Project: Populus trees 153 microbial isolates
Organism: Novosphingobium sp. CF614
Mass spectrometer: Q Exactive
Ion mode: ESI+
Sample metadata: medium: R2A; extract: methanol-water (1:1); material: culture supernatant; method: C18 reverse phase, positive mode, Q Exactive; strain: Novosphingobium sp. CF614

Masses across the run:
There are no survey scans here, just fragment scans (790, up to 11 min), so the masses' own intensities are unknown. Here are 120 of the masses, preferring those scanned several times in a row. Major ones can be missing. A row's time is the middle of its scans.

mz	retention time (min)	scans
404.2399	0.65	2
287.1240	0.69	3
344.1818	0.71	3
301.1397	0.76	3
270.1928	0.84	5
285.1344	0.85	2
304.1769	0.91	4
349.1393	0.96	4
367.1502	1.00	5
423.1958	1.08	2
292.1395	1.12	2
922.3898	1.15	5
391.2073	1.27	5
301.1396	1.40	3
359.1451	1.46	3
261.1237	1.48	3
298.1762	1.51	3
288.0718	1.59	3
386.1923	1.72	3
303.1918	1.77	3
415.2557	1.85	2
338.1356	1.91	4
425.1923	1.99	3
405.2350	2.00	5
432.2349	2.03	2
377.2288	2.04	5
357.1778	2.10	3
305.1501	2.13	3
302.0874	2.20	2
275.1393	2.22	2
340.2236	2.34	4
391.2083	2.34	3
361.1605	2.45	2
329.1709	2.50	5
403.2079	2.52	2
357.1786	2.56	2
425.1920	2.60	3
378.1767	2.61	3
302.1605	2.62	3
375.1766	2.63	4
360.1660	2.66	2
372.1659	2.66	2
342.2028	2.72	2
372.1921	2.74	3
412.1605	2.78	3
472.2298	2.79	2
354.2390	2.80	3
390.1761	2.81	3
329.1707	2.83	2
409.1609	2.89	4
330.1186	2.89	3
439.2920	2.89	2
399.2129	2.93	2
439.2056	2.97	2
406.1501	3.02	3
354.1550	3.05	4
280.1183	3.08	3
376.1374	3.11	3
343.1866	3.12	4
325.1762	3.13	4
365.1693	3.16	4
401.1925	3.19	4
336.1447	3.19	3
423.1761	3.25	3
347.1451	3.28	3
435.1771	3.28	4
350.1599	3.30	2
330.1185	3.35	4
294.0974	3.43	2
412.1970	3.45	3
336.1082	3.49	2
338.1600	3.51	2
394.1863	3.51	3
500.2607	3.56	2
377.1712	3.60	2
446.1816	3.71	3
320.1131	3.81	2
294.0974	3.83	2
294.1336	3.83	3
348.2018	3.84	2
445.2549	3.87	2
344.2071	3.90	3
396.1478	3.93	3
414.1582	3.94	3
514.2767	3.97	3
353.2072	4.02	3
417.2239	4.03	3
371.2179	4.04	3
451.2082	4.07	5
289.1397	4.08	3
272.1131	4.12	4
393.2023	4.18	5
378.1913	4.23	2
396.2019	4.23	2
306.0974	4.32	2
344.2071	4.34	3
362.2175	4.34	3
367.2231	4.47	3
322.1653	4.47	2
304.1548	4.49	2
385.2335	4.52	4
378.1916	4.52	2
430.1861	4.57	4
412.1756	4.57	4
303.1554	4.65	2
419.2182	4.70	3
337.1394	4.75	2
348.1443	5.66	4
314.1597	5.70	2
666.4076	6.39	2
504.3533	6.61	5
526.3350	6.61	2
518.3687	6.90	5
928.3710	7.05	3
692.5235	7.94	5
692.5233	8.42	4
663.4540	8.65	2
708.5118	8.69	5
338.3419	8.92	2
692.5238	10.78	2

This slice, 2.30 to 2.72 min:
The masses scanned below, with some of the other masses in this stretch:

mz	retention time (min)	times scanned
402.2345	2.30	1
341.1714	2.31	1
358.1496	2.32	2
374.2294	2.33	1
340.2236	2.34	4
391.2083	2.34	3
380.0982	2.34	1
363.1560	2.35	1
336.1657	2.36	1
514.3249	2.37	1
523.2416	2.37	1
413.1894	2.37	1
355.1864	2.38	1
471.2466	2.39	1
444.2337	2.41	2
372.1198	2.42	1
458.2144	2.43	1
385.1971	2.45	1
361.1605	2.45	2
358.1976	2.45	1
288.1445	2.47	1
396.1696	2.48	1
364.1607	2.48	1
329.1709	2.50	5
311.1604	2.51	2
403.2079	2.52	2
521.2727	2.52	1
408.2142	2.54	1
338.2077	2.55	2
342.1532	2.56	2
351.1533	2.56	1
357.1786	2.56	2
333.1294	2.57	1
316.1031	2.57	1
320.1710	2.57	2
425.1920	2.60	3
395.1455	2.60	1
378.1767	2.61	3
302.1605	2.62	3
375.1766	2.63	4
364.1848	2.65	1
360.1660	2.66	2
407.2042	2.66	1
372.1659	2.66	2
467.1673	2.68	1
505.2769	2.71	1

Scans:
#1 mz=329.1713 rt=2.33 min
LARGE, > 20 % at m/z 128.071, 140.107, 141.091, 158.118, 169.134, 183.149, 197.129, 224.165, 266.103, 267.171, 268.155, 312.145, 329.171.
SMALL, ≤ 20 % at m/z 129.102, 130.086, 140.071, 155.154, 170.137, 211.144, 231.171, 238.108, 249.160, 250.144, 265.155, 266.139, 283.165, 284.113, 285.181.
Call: The ion is C15H25N2O6+.
Assigned peaks: 329.171: C15H25N2O6+ precursor; 312.145: C15H22NO6+ (NH3 lost); 285.181: C14H25N2O4+ (CO2 lost); 284.113: C13H18NO6+ (C2H7N lost); 283.165: C14H23N2O4+ (CH2O2 lost); 268.155: C14H22NO4+ (CH3NO2 lost); 267.171: C14H23N2O3+ (CH2O3 lost); 266.139: C14H20NO4+ (CH5NO2 lost); 266.103: C13H16NO5+; 265.155: C14H21N2O3+ (CH2O2 + H2O lost); 250.144: C14H20NO3+ (CH5NO3 lost); 249.160: C14H21N2O2+ (CH4O4 lost); 238.108: C12H16NO4+ (C3H9NO2 lost); 231.171: C11H23N2O3+ (C4H2O3 lost); 224.165: C13H22NO2+; 211.144: C11H19N2O2+; 197.129: C10H17N2O2+; 183.149: C10H19N2O+; 169.134: C9H17N2O+; 158.118: C8H16NO2+; 155.154: C9H19N2+; 141.091: C8H13O2+; 140.107: C8H14NO+; 140.071: C7H10NO2+; 130.086: C6H12NO2+; 129.102: C6H13N2O+; 128.071: C6H10NO2+

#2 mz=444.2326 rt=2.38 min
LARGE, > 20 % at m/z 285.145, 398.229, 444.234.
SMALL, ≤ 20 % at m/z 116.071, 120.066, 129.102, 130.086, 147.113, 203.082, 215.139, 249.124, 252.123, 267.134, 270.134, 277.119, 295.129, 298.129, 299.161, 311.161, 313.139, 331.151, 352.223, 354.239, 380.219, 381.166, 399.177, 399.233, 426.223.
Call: Ion C20H34N3O8+, likely [M+H]+ of C20H33N3O8; structure open. Likely class: Carboxylic acids and derivatives.
Assigned peaks: 444.234: C20H34N3O8+ precursor; 426.223: C20H32N3O7+ (H2O lost); 399.177: C18H27N2O8+ (C2H7N lost); 398.229: C19H32N3O6+ (CH2O2 lost); 381.166: C18H25N2O7+; 380.219: C19H30N3O5+ (CH2O2 + H2O lost); 354.239: C18H32N3O4+ (C2H2O4 lost); 352.223: C18H30N3O4+ (C2H4O4 lost); 331.151: C14H23N2O7+; 313.139: C14H21N2O6+; 311.161: C15H23N2O5+; 299.161: C14H23N2O5+; 298.129: C14H20NO6+; 295.129: C14H19N2O5+; 285.145: C13H21N2O5+; 270.134: C13H20NO5+; 267.134: C13H19N2O4+; 252.123: C13H18NO4+; 249.124: C13H17N2O3+; 215.139: C10H19N2O3+; 203.082: C11H11N2O2+; 147.113: C6H15N2O2+; 130.086: C6H12NO2+; 129.102: C6H13N2O+; 120.066: C4H10NO3+; 116.071: C5H10NO2+

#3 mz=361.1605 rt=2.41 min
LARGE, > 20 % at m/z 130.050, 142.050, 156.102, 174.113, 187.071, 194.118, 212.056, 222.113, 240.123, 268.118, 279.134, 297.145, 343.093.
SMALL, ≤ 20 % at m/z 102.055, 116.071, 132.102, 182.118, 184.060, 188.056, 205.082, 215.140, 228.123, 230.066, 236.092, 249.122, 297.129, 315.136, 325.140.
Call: Ion C15H25N2O8+, likely [M+H]+ of C15H24N2O8; structure open.
Assigned peaks: 325.140: C15H21N2O6+ (2 H2O lost); 297.145: C14H21N2O5+ (CH2O2 + H2O lost); 297.129: C10H21N2O8+ (C5H4 lost); 279.134: C14H19N2O4+; 268.118: C13H18NO5+ (C2H7NO3 lost); 240.123: C12H18NO4+; 236.092: C12H14NO4+; 230.066: C9H12NO6+; 228.123: C11H18NO4+; 222.113: C12H16NO3+; 215.140: C10H19N2O3+; 212.056: C9H10NO5+; 205.082: C7H13N2O5+; 194.118: C11H16NO2+; 188.056: C7H10NO5+; 187.071: C7H11N2O4+; 184.060: C8H10NO4+; 182.118: C10H16NO2+; 174.113: C8H16NO3+; 156.102: C8H14NO2+; 142.050: C6H8NO3+; 132.102: C6H14NO2+; 130.050: C5H8NO3+; 116.071: C5H10NO2+; 102.055: C4H8NO2+

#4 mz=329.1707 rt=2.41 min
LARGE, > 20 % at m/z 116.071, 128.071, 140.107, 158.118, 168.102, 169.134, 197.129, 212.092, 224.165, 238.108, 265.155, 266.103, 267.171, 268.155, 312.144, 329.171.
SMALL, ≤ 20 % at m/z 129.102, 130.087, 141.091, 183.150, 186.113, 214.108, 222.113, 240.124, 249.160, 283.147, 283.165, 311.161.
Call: The ion is C15H25N2O6+.
Assigned peaks: 329.171: C15H25N2O6+ precursor; 312.144: C15H22NO6+ (NH3 lost); 311.161: C15H23N2O5+ (H2O lost); 283.165: C14H23N2O4+ (CH2O2 lost); 268.155: C14H22NO4+ (CH3NO2 lost); 267.171: C14H23N2O3+ (CH2O3 lost); 266.103: C13H16NO5+; 265.155: C14H21N2O3+ (CH2O2 + H2O lost); 249.160: C14H21N2O2+ (CH4O4 lost); 240.124: C12H18NO4+ (C3H7NO2 lost); 238.108: C12H16NO4+ (C3H9NO2 lost); 224.165: C13H22NO2+; 222.113: C12H16NO3+; 214.108: C10H16NO4+; 212.092: C10H14NO4+; 197.129: C10H17N2O2+; 186.113: C9H16NO3+; 183.150: C10H19N2O+; 169.134: C9H17N2O+; 168.102: C9H14NO2+; 158.118: C8H16NO2+; 141.091: C8H13O2+; 140.107: C8H14NO+; 130.087: C6H12NO2+; 129.102: C6H13N2O+; 128.071: C6H10NO2+; 116.071: C5H10NO2+

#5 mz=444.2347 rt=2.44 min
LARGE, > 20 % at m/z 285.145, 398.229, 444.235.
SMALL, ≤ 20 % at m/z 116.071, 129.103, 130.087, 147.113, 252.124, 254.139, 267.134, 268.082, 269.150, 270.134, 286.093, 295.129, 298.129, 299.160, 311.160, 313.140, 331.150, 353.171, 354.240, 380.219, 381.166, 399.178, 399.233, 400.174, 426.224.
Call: Ion C20H34N3O8+, likely [M+H]+ of C20H33N3O8; structure open.
Assigned peaks: 444.235: C20H34N3O8+ precursor; 426.224: C20H32N3O7+ (H2O lost); 399.178: C18H27N2O8+ (C2H7N lost); 398.229: C19H32N3O6+ (CH2O2 lost); 381.166: C18H25N2O7+; 380.219: C19H30N3O5+ (CH2O2 + H2O lost); 354.240: C18H32N3O4+ (C2H2O4 lost); 353.171: C17H25N2O6+ (C3H9NO2 lost); 331.150: C14H23N2O7+; 313.140: C14H21N2O6+; 311.160: C15H23N2O5+; 299.160: C14H23N2O5+; 298.129: C14H20NO6+; 295.129: C14H19N2O5+; 286.093: C12H16NO7+; 285.145: C13H21N2O5+; 270.134: C13H20NO5+; 269.150: C13H21N2O4+; 268.082: C12H14NO6+; 267.134: C13H19N2O4+; 254.139: C13H20NO4+; 252.124: C13H18NO4+; 147.113: C6H15N2O2+; 130.087: C6H12NO2+; 129.103: C6H13N2O+; 116.071: C5H10NO2+

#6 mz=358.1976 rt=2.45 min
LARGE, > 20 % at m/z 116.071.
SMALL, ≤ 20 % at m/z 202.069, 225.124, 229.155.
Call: Ion C16H28N3O6+, likely [M+H]+ of C16H27N3O6; structure open.
Assigned peaks: 229.155: C11H21N2O3+; 225.124: C11H17N2O3+; 116.071: C5H10NO2+
Structure candidates for C16H27N3O6 [M+H]+, most likely first: Glu-Ile-Pro, CCC(C)C(NC(=O)C(N)CCC(=O)O)C(=O)N1CCCC1C(=O)O, p=5%; Glu-Leu-Pro, CC(C)CC(NC(=O)C(N)CCC(=O)O)C(=O)N1CCCC1C(=O)O, p=5%; none of these, p=90%

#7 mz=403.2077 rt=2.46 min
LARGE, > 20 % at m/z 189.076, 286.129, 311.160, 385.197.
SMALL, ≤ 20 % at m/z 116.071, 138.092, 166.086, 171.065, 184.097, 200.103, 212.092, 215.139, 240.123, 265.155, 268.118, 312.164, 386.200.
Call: Ion C18H31N2O8+, likely [M+H]+ of C18H30N2O8; structure open. Likely class: Carboxylic acids and derivatives.
Assigned peaks: 385.197: C18H29N2O7+ (H2O lost); 311.160: C15H23N2O5+ (C3H8O3 lost); 286.129: C13H20NO6+; 268.118: C13H18NO5+; 265.155: C14H21N2O3+; 240.123: C12H18NO4+; 215.139: C10H19N2O3+; 212.092: C10H14NO4+; 189.076: C8H13O5+; 184.097: C9H14NO3+; 171.065: C8H11O4+; 166.086: C9H12NO2+; 138.092: C8H12NO+; 116.071: C5H10NO2+

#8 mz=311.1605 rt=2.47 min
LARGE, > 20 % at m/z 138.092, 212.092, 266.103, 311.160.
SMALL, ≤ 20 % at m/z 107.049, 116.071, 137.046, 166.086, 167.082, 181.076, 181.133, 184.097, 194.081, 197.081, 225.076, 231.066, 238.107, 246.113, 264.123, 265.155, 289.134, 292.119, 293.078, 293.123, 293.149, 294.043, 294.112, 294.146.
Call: The ion is C15H23N2O5+.
Assigned peaks: 311.160: C15H23N2O5+ precursor; 293.149: C15H21N2O4+ (H2O lost); 266.103: C13H16NO5+ (C2H7N lost); 265.155: C14H21N2O3+ (CH2O2 lost); 264.123: C14H18NO4+ (CH5NO lost); 246.113: C14H16NO3+; 238.107: C12H16NO4+ (C3H7NO lost); 225.076: C11H13O5+ (C4H10N2 lost); 212.092: C10H14NO4+ (C5H9NO lost); 197.081: C10H13O4+; 194.081: C10H12NO3+; 184.097: C9H14NO3+; 181.133: C10H17N2O+; 181.076: C12H9N2+; 167.082: C8H11N2O2+; 166.086: C9H12NO2+; 138.092: C8H12NO+; 116.071: C5H10NO2+; 107.049: C7H7O+

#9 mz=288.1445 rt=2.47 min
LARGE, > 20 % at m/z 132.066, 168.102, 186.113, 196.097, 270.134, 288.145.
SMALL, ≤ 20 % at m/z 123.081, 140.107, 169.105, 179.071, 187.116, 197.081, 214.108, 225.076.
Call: Ion C13H22NO6+, likely [M+H]+ of C13H21NO6; structure open.
Assigned peaks: 288.145: C13H22NO6+ precursor; 270.134: C13H20NO5+ (H2O lost); 225.076: C11H13O5+; 214.108: C10H16NO4+ (C3H6O2 lost); 197.081: C10H13O4+ (C3H9NO2 lost); 196.097: C10H14NO3+ (C3H8O3 lost); 186.113: C9H16NO3+; 179.071: C10H11O3+; 168.102: C9H14NO2+; 140.107: C8H14NO+; 132.066: C5H10NO3+; 123.081: C8H11O+

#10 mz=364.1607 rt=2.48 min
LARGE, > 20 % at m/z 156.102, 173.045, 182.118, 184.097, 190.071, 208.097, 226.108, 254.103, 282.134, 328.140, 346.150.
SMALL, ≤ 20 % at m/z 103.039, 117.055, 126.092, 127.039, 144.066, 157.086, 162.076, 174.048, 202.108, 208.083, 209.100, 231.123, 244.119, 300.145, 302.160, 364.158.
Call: Ion C15H26NO9+, likely [M+H]+ of C15H25NO9; structure open.
Assigned peaks: 364.158: C15H26NO9+ precursor; 346.150: C15H24NO8+ (H2O lost); 328.140: C15H22NO7+ (2 H2O lost); 302.160: C14H24NO6+ (CH2O3 lost); 300.145: C14H22NO6+ (CH2O2 + H2O lost); 282.134: C14H20NO5+; 254.103: C12H16NO5+; 244.119: C11H18NO5+; 231.123: C11H19O5+; 226.108: C11H16NO4+; 208.083: C7H14NO6+; 202.108: C9H16NO4+; 190.071: C7H12NO5+; 184.097: C9H14NO3+; 182.118: C10H16NO2+; 173.045: C7H9O5+; 162.076: C6H12NO4+; 157.086: C8H13O3+; 156.102: C8H14NO2+; 144.066: C6H10NO3+; 127.039: C6H7O3+; 126.092: C7H12NO+; 117.055: C5H9O3+; 103.039: C4H7O3+

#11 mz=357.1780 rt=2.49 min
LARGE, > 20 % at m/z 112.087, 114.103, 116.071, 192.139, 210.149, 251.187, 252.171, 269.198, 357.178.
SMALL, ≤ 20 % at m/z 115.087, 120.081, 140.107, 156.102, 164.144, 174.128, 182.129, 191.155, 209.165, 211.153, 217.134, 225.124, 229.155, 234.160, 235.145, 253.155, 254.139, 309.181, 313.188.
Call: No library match. Ranked ion formulas (unconfirmed): C15H25N4O6+ 0.08. Neutral losses: CO2 to 313.188. Fragments with one fitting formula: 174.128 C12H16N+, 164.144 C11H18N+, 156.102 C8H14NO2+, 140.107 C8H14NO+, 120.081 C8H10N+, 116.071 C5H10NO2+, 115.087 C5H11N2O+, 114.103 C5H12N3+, 112.087 C5H10N3+.

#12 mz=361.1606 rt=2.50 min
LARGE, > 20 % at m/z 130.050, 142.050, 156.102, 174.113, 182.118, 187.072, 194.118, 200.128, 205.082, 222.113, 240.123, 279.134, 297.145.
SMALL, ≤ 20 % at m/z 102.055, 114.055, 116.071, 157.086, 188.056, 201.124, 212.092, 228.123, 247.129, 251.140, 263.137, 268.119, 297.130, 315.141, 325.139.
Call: Ion C15H25N2O8+, likely [M+H]+ of C15H24N2O8; structure open.
Assigned peaks: 325.139: C15H21N2O6+ (2 H2O lost); 297.145: C14H21N2O5+ (CH2O2 + H2O lost); 297.130: C10H21N2O8+ (C5H4 lost); 279.134: C14H19N2O4+; 268.119: C13H18NO5+ (C2H7NO3 lost); 251.140: C13H19N2O3+; 247.129: C10H19N2O5+; 240.123: C12H18NO4+; 228.123: C11H18NO4+; 222.113: C12H16NO3+; 212.092: C10H14NO4+; 205.082: C7H13N2O5+; 201.124: C9H17N2O3+; 200.128: C10H18NO3+; 194.118: C11H16NO2+; 188.056: C7H10NO5+; 187.072: C7H11N2O4+; 182.118: C10H16NO2+; 174.113: C8H16NO3+; 157.086: C8H13O3+; 156.102: C8H14NO2+; 142.050: C6H8NO3+; 130.050: C5H8NO3+; 116.071: C5H10NO2+; 114.055: C5H8NO2+; 102.055: C4H8NO2+

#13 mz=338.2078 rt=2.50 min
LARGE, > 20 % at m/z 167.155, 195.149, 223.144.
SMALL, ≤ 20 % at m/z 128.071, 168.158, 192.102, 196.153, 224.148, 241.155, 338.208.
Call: Ion C17H28N3O4+, likely [M+H]+ of C17H27N3O4; structure open. Likely class: Carboxylic acids and derivatives.
Assigned peaks: 338.208: C17H28N3O4+ precursor; 241.155: C12H21N2O3+ (C5H7NO lost); 223.144: C12H19N2O2+; 195.149: C11H19N2O+; 192.102: C11H14NO2+; 167.155: C10H19N2+; 128.071: C6H10NO2+

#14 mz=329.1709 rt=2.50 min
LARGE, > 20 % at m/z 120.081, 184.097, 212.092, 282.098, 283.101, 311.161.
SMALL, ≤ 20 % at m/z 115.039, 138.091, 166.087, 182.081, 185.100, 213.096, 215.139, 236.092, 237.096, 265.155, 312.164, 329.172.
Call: Ion C15H25N2O6+, likely [M+H]+ of C15H24N2O6; structure open.
Assigned peaks: 329.172: C15H25N2O6+ precursor; 311.161: C15H23N2O5+ (H2O lost); 265.155: C14H21N2O3+ (CH2O2 + H2O lost); 236.092: C12H14NO4+; 215.139: C10H19N2O3+; 212.092: C10H14NO4+; 184.097: C9H14NO3+; 182.081: C9H12NO3+; 166.087: C9H12NO2+; 138.091: C8H12NO+; 120.081: C8H10N+; 115.039: C5H7O3+

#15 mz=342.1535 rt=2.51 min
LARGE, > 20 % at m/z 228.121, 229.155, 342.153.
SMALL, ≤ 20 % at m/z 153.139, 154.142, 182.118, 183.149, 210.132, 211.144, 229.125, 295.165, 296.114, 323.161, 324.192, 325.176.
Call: The ion is C14H25NNaO7+. This ion alone may not settle the call.

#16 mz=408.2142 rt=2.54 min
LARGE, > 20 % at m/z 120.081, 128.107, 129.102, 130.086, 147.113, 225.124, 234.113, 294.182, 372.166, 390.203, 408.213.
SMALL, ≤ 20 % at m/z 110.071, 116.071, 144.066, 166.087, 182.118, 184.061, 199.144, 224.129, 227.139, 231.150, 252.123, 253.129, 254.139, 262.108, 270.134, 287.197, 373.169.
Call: Ion C20H30N3O6+, likely [M+H]+ of C20H29N3O6; structure open.
Assigned peaks: 408.213: C20H30N3O6+ precursor; 390.203: C20H28N3O5+ (H2O lost); 294.182: C15H24N3O3+; 287.197: C14H27N2O4+; 270.134: C13H20NO5+; 262.108: C14H16NO4+; 254.139: C13H20NO4+; 252.123: C13H18NO4+; 234.113: C13H16NO3+; 231.150: C14H19N2O+; 227.139: C11H19N2O3+; 225.124: C11H17N2O3+; 224.129: C12H18NO3+; 199.144: C10H19N2O2+; 184.061: C8H10NO4+; 182.118: C10H16NO2+; 166.087: C9H12NO2+; 147.113: C6H15N2O2+; 144.066: C6H10NO3+; 130.086: C6H12NO2+; 129.102: C6H13N2O+; 128.107: C7H14NO+; 120.081: C8H10N+; 116.071: C5H10NO2+; 110.071: C5H8N3+

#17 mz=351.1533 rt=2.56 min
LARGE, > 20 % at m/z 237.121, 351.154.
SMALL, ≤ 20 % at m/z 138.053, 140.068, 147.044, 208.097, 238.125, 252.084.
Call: Appears at about the same time as scan 14, and the two masses fit one molecule, C15H24N2O6, as [M+H]+ there and [M+Na]+ here. The ion is then C15H24N2NaO6+.
Assigned peaks: 351.154: C15H24N2NaO6+ precursor; 252.084: C10H15NNaO5+ (C5H9NO lost); 237.121: C10H18N2NaO3+; 208.097: C11H14NO3+; 147.044: C9H7O2+; 140.068: C5H11NNaO2+; 138.053: C5H9NNaO2+

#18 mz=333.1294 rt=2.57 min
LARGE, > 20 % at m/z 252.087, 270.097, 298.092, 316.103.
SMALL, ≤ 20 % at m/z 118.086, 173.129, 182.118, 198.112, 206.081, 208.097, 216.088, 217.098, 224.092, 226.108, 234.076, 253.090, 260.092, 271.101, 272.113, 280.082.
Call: The ion is C13H21N2O8+.
Assigned peaks: 316.103: C13H18NO8+ (NH3 lost); 298.092: C13H16NO7+ (H2O + NH3 lost); 280.082: C13H14NO6+ (2 H2O + NH3 lost); 272.113: C12H18NO6+ (CH3NO2 lost); 270.097: C12H16NO6+ (CH5NO2 lost); 252.087: C12H14NO5+; 234.076: C12H12NO4+; 226.108: C11H16NO4+; 224.092: C11H14NO4+; 217.098: C12H13N2O2+; 208.097: C11H14NO3+; 206.081: C11H12NO3+; 198.112: C10H16NO3+; 182.118: C10H16NO2+; 173.129: C8H17N2O2+; 118.086: C5H12NO2+

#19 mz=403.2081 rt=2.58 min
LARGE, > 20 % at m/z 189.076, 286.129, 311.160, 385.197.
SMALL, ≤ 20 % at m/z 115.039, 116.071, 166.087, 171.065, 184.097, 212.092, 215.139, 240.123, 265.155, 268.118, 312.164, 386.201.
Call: Ion C18H31N2O8+, likely [M+H]+ of C18H30N2O8; structure open.
Assigned peaks: 385.197: C18H29N2O7+ (H2O lost); 311.160: C15H23N2O5+ (C3H8O3 lost); 286.129: C13H20NO6+; 268.118: C13H18NO5+; 265.155: C14H21N2O3+; 240.123: C12H18NO4+; 215.139: C10H19N2O3+; 212.092: C10H14NO4+; 189.076: C8H13O5+; 184.097: C9H14NO3+; 171.065: C8H11O4+; 166.087: C9H12NO2+; 116.071: C5H10NO2+; 115.039: C5H7O3+

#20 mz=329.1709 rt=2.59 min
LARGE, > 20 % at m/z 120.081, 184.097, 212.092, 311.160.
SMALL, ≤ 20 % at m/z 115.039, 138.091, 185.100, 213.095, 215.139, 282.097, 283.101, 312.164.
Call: Ion C15H25N2O6+, likely [M+H]+ of C15H24N2O6; structure open.
Assigned peaks: 311.160: C15H23N2O5+ (H2O lost); 215.139: C10H19N2O3+; 212.092: C10H14NO4+; 184.097: C9H14NO3+; 138.091: C8H12NO+; 120.081: C8H10N+; 115.039: C5H7O3+
Structure candidates for C15H24N2O6 [M+H]+, most likely first: CC(C)C(NC(=O)C1CCCN1C(=O)CCCC(=O)O)C(=O)O (in silico), p=21%; none of these, p=79%

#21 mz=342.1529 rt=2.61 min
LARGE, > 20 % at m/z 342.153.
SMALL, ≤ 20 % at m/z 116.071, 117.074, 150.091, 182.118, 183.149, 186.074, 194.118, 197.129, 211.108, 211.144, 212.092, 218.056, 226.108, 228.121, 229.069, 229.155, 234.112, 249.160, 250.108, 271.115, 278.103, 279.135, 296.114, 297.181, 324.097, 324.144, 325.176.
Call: Ion C14H25NNaO7+, likely [M+Na]+ of C14H25NO7; structure open. This ion alone may not settle the call.
Assigned peaks: 342.153: C14H25NNaO7+ precursor; 271.115: C11H20NaO6+ (C3H5NO lost); 250.108: C13H16NO4+; 234.112: C13H16NO3+; 229.069: C8H14NaO6+; 228.121: C9H19NNaO4+; 226.108: C11H16NO4+; 212.092: C10H14NO4+; 194.118: C11H16NO2+; 186.074: C6H13NNaO4+; 182.118: C10H16NO2+; 150.091: C9H12NO+; 116.071: C5H10NO2+

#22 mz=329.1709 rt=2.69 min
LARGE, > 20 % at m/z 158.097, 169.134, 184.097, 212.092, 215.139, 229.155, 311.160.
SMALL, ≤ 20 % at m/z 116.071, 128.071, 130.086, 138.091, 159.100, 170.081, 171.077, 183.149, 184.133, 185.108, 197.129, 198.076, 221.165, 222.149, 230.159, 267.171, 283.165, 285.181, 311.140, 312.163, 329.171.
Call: Ion C15H25N2O6+, likely [M+H]+ of C15H24N2O6; structure open. Likely class: Carboxylic acids and derivatives.
Assigned peaks: 329.171: C15H25N2O6+ precursor; 311.160: C15H23N2O5+ (H2O lost); 285.181: C14H25N2O4+ (CO2 lost); 283.165: C14H23N2O4+ (CH2O2 lost); 267.171: C14H23N2O3+ (CH2O3 lost); 229.155: C11H21N2O3+; 222.149: C13H20NO2+; 221.165: C13H21N2O+; 215.139: C10H19N2O3+; 212.092: C10H14NO4+; 198.076: C9H12NO4+; 197.129: C10H17N2O2+; 185.108: C12H13N2+; 184.133: C10H18NO2+; 184.097: C9H14NO3+; 183.149: C10H19N2O+; 171.077: C7H11N2O3+; 170.081: C8H12NO3+; 169.134: C9H17N2O+; 158.097: C11H12N+; 138.091: C8H12NO+; 130.086: C6H12NO2+; 128.071: C6H10NO2+; 116.071: C5H10NO2+

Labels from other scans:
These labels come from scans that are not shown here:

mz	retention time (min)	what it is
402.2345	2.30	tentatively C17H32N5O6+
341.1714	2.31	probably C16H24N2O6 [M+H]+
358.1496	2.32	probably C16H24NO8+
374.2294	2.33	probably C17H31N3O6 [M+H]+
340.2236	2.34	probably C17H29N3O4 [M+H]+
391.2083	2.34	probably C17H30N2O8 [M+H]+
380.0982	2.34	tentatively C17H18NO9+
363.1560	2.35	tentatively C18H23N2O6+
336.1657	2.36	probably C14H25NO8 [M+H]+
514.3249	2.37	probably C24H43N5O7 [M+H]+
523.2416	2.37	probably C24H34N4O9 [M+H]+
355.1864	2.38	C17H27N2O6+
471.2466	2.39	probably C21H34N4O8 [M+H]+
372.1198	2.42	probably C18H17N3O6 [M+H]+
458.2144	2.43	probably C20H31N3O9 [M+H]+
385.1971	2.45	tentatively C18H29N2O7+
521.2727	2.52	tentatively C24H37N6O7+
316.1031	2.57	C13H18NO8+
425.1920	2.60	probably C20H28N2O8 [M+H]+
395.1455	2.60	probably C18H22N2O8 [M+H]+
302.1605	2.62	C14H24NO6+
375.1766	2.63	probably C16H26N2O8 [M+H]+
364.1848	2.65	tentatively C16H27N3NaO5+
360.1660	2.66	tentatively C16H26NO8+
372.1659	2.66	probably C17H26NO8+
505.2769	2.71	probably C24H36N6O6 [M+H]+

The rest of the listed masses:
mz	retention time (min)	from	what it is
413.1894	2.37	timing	probably [M+Na]+ of the molecule that gives 391.2083 (C17H30N2O8)
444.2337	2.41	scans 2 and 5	probably C20H33N3O8 [M+H]+
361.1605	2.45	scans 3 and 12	probably C15H24N2O8 [M+H]+
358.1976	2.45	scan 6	probably C16H27N3O6 [M+H]+
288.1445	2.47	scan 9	probably C13H21NO6 [M+H]+
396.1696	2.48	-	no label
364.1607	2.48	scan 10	probably C15H25NO9 [M+H]+
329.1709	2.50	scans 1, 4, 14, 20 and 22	probably C15H24N2O6 [M+H]+
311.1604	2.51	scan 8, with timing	probably [M+H-H2O]+ of the molecule that gives 329.1709 (C15H24N2O6)
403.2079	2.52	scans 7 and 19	probably C18H30N2O8 [M+H]+
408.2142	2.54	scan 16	probably C20H29N3O6 [M+H]+
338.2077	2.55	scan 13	probably C17H27N3O4 [M+H]+
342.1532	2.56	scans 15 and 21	probably C14H25NO7 [M+Na]+
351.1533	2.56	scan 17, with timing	probably [M+Na]+ of the molecule that gives 329.1709 (C15H24N2O6)
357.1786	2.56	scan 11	no label
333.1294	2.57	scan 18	C13H21N2O8+
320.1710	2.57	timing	probably [M+H]+ of the molecule that gives 342.1532 (C14H25NO7)
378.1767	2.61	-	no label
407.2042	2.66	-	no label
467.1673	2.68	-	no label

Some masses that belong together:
- At 2.34 min, 2 masses probably come from one molecule, C17H30N2O8: 391.2083 [M+H]+ and 413.1894 [M+Na]+.
- At 2.50 min, 3 masses probably come from one molecule, C15H24N2O6: 329.1709 [M+H]+, 351.1533 [M+Na]+ and 311.1604 [M+H-H2O]+.
- At 2.56 min, 2 masses probably come from one molecule, C14H25NO7: 342.1532 [M+Na]+ and 320.1710 [M+H]+.